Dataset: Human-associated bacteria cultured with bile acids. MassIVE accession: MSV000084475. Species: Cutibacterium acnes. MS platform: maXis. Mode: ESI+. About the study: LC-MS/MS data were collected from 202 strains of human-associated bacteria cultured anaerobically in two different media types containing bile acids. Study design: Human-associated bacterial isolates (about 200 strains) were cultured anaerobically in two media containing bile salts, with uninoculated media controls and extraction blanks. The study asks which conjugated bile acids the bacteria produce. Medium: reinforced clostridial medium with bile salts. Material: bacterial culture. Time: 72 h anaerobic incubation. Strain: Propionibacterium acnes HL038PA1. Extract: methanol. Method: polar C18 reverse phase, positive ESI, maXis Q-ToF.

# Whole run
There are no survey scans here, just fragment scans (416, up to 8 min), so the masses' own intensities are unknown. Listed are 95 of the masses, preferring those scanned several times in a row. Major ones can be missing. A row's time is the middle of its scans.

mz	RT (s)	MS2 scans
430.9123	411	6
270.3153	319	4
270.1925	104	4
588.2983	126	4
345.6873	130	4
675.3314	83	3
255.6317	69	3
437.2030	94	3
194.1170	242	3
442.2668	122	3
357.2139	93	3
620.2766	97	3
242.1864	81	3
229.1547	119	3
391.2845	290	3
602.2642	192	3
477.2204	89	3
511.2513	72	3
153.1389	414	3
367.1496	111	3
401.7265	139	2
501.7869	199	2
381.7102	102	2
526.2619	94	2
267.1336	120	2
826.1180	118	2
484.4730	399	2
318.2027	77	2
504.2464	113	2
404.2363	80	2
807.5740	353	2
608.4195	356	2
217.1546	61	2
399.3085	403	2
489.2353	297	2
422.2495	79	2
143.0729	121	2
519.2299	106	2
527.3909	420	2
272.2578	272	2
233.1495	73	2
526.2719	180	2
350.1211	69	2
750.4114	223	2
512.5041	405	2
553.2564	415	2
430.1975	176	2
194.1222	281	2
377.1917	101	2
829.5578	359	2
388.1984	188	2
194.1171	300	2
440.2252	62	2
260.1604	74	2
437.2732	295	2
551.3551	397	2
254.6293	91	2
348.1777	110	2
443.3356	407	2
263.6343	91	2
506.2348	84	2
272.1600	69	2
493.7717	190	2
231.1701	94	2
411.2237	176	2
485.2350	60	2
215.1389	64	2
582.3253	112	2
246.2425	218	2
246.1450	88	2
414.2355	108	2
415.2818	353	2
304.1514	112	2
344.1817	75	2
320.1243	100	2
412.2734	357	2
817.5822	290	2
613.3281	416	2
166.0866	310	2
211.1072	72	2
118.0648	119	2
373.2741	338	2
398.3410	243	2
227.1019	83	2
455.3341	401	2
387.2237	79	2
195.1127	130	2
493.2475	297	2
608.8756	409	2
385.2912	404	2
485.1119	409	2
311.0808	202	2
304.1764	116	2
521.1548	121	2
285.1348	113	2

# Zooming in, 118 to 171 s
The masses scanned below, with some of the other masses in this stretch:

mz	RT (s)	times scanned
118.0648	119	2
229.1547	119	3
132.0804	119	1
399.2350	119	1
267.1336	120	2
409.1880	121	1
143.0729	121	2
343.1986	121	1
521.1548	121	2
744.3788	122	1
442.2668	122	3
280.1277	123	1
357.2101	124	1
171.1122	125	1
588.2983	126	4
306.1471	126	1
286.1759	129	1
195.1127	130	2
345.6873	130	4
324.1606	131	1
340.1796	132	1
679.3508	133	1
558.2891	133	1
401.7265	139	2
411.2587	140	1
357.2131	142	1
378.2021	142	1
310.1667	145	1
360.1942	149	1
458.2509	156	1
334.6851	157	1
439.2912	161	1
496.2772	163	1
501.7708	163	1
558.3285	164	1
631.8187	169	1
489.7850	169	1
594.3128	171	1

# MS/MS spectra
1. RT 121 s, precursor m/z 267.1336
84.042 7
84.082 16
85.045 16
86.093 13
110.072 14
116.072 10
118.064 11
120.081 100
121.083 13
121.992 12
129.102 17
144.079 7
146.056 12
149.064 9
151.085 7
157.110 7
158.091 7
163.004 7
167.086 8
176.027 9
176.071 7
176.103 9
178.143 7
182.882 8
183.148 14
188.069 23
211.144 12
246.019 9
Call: Tentative composition C13H19N2O4+. (p = 0.69). Likely class: Carboxylic acids and derivatives.
Peak assignments:
  211.144 = C11H19N2O2+
  176.071 = C10H10NO2+
  129.102 = C6H13N2O+
  120.081 = C8H10N+
  118.064 = C8H8N+
  84.082 = C5H10N+

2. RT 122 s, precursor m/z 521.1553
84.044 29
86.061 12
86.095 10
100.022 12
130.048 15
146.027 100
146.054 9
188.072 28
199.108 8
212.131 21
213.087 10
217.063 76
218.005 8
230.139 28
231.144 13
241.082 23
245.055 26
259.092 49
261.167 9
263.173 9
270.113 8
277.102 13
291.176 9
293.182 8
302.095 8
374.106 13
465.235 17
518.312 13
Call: By mass alone: 84.044 C4H6NO+.

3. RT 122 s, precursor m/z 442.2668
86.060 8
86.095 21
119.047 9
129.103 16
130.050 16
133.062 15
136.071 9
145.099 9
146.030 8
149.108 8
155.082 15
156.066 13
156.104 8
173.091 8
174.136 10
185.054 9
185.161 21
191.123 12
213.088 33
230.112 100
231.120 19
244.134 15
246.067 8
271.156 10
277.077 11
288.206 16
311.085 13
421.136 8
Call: The ion is C20H36N5O6+. A better scan would help confirm this.

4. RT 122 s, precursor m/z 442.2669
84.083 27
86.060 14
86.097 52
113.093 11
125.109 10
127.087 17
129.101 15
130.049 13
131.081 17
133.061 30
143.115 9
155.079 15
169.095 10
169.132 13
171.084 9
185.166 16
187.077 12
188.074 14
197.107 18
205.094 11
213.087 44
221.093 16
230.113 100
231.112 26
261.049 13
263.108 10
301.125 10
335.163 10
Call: Ion C20H36N5O6+, likely [M+H]+ of C20H35N5O6; structure open. A better scan would help confirm this. (p = 0.92).
Peak assignments:
  231.112 = C13H15N2O2+
  230.113 = C9H16N3O4+
  221.093 = C11H13N2O3+
  213.087 = C9H13N2O4+
  205.094 = C6H13N4O4+
  197.107 = C13H13N2+
  169.095 = C6H11N5O+•
  133.061 = C4H9N2O3+
  131.081 = C5H11N2O2+
  130.049 = C5H8NO3+
  127.087 = C6H11N2O+
  86.097 = C5H12N+
  86.060 = C4H8NO+
Ranked candidates for C20H35N5O6 [M+H]+:
  CC(C)CC(N)C(=O)NC(C(=O)N1CCCC1C(=O)NC(CC(N)=O)C(=O)O)C(C)C (in silico) 0.08
  CCC(C)C(N)C(=O)NC(C(=O)N1CCCC1C(=O)NC(CC(N)=O)C(=O)O)C(C)C (in silico) 0.05
  other 0.87

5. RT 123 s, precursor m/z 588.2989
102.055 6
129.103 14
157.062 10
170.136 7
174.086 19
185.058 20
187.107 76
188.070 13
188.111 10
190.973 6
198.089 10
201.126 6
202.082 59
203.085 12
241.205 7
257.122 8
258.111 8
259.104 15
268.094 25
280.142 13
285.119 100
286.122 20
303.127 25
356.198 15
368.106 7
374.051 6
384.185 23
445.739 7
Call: Ion C24H42N7O10+, likely [M+H]+ of C24H41N7O10; structure open. (p = 0.90). Likely class: Carboxylic acids and derivatives.
Peak assignments:
  368.106 = C10H18N5O10+
  259.104 = C9H15N4O5+
  258.111 = C11H12N7O+
  202.082 = C7H12N3O4+
  188.070 = C11H10NO2+
  187.107 = C8H15N2O3+
  102.055 = C4H8NO2+

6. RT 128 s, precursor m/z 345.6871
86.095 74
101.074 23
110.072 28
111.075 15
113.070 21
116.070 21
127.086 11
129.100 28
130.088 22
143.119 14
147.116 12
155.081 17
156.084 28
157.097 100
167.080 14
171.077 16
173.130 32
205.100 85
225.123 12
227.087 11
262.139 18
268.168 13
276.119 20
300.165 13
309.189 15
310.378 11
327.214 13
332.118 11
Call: By mass alone: 143.119 C7H15N2O+, 116.070 C5H10NO2+.

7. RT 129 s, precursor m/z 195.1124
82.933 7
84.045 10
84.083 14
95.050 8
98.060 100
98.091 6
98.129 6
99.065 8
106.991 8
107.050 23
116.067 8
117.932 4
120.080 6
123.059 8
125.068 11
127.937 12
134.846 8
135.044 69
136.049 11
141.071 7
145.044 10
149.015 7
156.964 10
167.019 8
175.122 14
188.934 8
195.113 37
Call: The ion is C10H15N2O2+. A better scan would help confirm this. (p = 0.96).
Peak assignments:
  195.113 = C10H15N2O2+ precursor
  135.044 = C8H7O2+
  120.080 = C8H10N+
  107.050 = C7H7O+
  98.060 = C5H8NO+
  95.050 = C6H7O+
  84.045 = C4H6NO+

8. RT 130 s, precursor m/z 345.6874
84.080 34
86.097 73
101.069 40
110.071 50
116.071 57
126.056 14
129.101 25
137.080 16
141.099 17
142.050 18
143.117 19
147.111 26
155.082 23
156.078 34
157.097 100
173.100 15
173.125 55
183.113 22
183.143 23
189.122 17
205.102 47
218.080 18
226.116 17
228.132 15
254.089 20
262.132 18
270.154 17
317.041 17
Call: By mass alone: 142.050 C6H8NO3+, 126.056 C6H8NO2+, 116.071 C5H10NO2+, 86.097 C5H12N+, 84.080 C5H10N+.

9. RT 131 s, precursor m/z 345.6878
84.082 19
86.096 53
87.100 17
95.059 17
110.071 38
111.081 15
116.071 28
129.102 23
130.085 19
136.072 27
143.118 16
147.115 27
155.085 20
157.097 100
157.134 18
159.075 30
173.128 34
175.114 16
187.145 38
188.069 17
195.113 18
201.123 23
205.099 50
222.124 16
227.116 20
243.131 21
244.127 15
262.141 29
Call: By mass alone: 143.118 C7H15N2O+, 116.071 C5H10NO2+, 111.081 C7H11O+, 86.096 C5H12N+, 84.082 C5H10N+.

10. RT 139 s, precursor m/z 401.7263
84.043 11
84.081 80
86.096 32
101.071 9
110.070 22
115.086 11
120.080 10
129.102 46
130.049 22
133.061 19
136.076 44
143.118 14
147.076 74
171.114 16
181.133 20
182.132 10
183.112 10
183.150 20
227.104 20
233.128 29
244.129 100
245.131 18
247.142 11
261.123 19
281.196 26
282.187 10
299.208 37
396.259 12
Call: By mass alone: 147.076 C5H11N2O3+, 130.049 C5H8NO3+, 120.080 C8H10N+, 115.086 C5H11N2O+, 110.070 C5H8N3+, 101.071 C4H9N2O+, 86.096 C5H12N+, 84.081 C5H10N+, 84.043 C4H6NO+.

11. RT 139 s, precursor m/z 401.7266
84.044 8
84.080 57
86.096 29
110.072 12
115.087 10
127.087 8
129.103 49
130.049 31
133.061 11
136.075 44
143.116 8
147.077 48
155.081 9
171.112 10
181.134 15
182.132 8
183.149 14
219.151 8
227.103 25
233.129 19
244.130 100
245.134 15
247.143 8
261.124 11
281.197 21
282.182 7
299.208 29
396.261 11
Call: By mass alone: 147.077 C5H11N2O3+, 130.049 C5H8NO3+, 129.103 C6H13N2O+, 127.087 C6H11N2O+, 115.087 C5H11N2O+, 86.096 C5H12N+, 84.080 C5H10N+, 84.044 C4H6NO+.

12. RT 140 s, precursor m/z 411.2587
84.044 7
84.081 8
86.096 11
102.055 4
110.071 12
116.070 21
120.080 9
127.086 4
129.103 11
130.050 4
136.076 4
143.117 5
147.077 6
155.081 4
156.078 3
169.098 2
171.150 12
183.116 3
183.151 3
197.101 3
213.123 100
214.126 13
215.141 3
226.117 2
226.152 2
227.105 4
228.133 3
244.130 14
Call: Tentative composition C20H35N4O5+. (p = 0.51).
Peak assignments:
  244.130 = C10H18N3O4+
  213.123 = C10H17N2O3+
  171.150 = C9H19N2O+
  147.077 = C5H11N2O3+
  143.117 = C7H15N2O+
  129.103 = C6H13N2O+
  116.070 = C5H10NO2+
  110.071 = C5H8N3+
  86.096 = C5H12N+
  84.081 = C5H10N+
  84.044 = C4H6NO+

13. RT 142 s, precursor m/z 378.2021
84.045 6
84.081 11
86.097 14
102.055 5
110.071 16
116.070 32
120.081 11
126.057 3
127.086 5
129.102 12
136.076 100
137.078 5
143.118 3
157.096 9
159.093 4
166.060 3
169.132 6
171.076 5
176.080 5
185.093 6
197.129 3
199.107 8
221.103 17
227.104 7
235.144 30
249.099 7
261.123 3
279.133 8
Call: Tentatively Tyr-Val-Pro, CC(C)C(NC(=O)C(N)Cc1ccc(O)cc1)C(=O)N1CCCC1C(=O)O or a related isomer (C19H27N3O5, [M+H]+). (p = 0.51). Likely class: Carboxylic acids and derivatives.
Peak assignments:
  279.133 = C14H19N2O4+
  235.144 = C13H19N2O2+
  227.104 = C10H15N2O4+
  199.107 = C9H15N2O3+
  185.093 = C8H13N2O3+
  171.076 = C7H11N2O3+
  136.076 = C8H10NO+
  129.102 = C6H13N2O+
  127.086 = C6H11N2O+
  120.081 = C8H10N+
  116.070 = C5H10NO2+
  110.071 = C5H8N3+
  102.055 = C4H8NO2+
  86.097 = C5H12N+
  84.081 = C5H10N+
  84.045 = C4H6NO+

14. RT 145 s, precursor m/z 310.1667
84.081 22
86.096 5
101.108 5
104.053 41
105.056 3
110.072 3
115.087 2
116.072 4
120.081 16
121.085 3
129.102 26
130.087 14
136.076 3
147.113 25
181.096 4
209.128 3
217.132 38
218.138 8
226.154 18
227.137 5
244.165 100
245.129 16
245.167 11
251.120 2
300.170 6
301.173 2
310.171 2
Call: By mass alone: 130.087 C6H12NO2+, 120.081 C8H10N+, 101.108 C5H13N2+, 84.081 C5H10N+.

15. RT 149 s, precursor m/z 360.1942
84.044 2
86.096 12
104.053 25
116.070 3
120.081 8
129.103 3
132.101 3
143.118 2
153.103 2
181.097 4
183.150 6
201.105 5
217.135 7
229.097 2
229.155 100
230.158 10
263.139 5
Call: Ion C16H30N3O4S+, likely [M+H]+ of C16H29N3O4S; structure open. (p = 0.93).
Peak assignments:
  263.139 = C14H19N2O3+
  229.155 = C11H21N2O3+
  217.135 = C13H17N2O+
  201.105 = C9H17N2OS+
  183.150 = C10H19N2O+
  181.097 = C9H13N2O2+
  120.081 = C8H10N+
  104.053 = C4H10NS+
  86.096 = C5H12N+
Ranked candidates for C16H29N3O4S [M+H]+:
  Met-Pro-Ile, CCC(C)C(NC(=O)C1CCCN1C(=O)C(N)CCSC)C(=O)O 0.26
  Met-Pro-Leu, CSCCC(N)C(=O)N1CCCC1C(=O)NC(CC(C)C)C(=O)O 0.21
  other 0.53

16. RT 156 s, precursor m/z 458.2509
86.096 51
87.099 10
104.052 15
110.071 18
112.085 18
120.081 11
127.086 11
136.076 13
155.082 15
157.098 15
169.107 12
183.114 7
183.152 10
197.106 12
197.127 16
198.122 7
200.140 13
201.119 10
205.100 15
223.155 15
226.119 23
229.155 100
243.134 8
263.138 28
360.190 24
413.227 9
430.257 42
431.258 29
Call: Mass differences fit CO to 430.257. By mass alone: 136.076 C8H10NO+, 120.081 C8H10N+, 110.071 C5H8N3+, 86.096 C5H12N+.

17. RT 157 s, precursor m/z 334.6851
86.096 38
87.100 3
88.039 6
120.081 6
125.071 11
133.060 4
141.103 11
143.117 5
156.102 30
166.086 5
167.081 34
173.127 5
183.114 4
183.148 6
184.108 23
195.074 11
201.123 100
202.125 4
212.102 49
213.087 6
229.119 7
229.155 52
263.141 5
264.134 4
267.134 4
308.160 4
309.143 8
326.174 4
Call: By mass alone: 120.081 C8H10N+, 88.039 C3H6NO2+, 86.096 C5H12N+.

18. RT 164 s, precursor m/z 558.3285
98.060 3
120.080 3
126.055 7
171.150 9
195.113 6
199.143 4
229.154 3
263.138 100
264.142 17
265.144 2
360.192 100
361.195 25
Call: Likely CC(C)C(N)C(=O)NC(C(=O)N1CCCC1C(=O)N1CCCC1C(=O)NC(Cc1ccccc1)C(=O)O)C(C)C or a close isomer (C29H43N5O6, [M+H]+). (p = 0.78). Likely class: Polypeptides.
Peak assignments:
  360.192 = C19H26N3O4+
  263.138 = C14H19N2O3+
  195.113 = C10H15N2O2+
  171.150 = C9H19N2O+
  126.055 = C6H8NO2+

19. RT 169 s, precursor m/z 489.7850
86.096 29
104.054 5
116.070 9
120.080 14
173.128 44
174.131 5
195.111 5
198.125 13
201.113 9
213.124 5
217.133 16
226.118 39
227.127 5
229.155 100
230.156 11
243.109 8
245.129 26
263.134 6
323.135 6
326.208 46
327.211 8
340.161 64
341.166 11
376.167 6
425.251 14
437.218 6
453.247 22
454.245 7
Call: By mass alone: 120.080 C8H10N+, 116.070 C5H10NO2+, 86.096 C5H12N+.

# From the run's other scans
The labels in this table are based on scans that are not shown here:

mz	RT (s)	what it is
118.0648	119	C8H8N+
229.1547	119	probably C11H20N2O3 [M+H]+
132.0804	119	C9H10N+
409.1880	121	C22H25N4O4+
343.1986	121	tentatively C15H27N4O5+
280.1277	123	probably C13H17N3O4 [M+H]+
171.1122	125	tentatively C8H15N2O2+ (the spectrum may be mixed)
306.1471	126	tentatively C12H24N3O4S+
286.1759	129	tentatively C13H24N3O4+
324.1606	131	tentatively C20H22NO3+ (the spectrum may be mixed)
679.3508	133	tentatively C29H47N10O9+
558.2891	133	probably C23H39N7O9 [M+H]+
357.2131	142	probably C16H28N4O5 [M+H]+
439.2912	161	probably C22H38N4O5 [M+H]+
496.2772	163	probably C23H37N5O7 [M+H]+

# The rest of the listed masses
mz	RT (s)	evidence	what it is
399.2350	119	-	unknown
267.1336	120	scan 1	tentatively C13H19N2O4+
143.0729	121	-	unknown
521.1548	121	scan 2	unknown
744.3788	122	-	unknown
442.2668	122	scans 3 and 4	probably C20H35N5O6 [M+H]+
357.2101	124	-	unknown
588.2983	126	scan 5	probably C24H41N7O10 [M+H]+
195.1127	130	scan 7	probably C10H15N2O2+
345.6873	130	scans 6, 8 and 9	unknown
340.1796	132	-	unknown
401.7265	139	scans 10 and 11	unknown
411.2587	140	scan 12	tentatively C20H35N4O5+
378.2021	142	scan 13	tentatively Tyr-Val-Pro or an isomer, C19H27N3O5 [M+H]+
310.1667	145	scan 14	unknown
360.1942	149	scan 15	probably C16H29N3O4S [M+H]+
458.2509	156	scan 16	unknown
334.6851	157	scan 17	unknown
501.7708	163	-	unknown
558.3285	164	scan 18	likely CC(C)C(N)C(=O)NC(C(=O)N1CCCC1C(=O)N1CCCC1C(=O)NC(Cc1ccccc1)C(=O)O)C(C)C or an isomer, C29H43N5O6 [M+H]+
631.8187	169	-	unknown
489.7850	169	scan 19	unknown
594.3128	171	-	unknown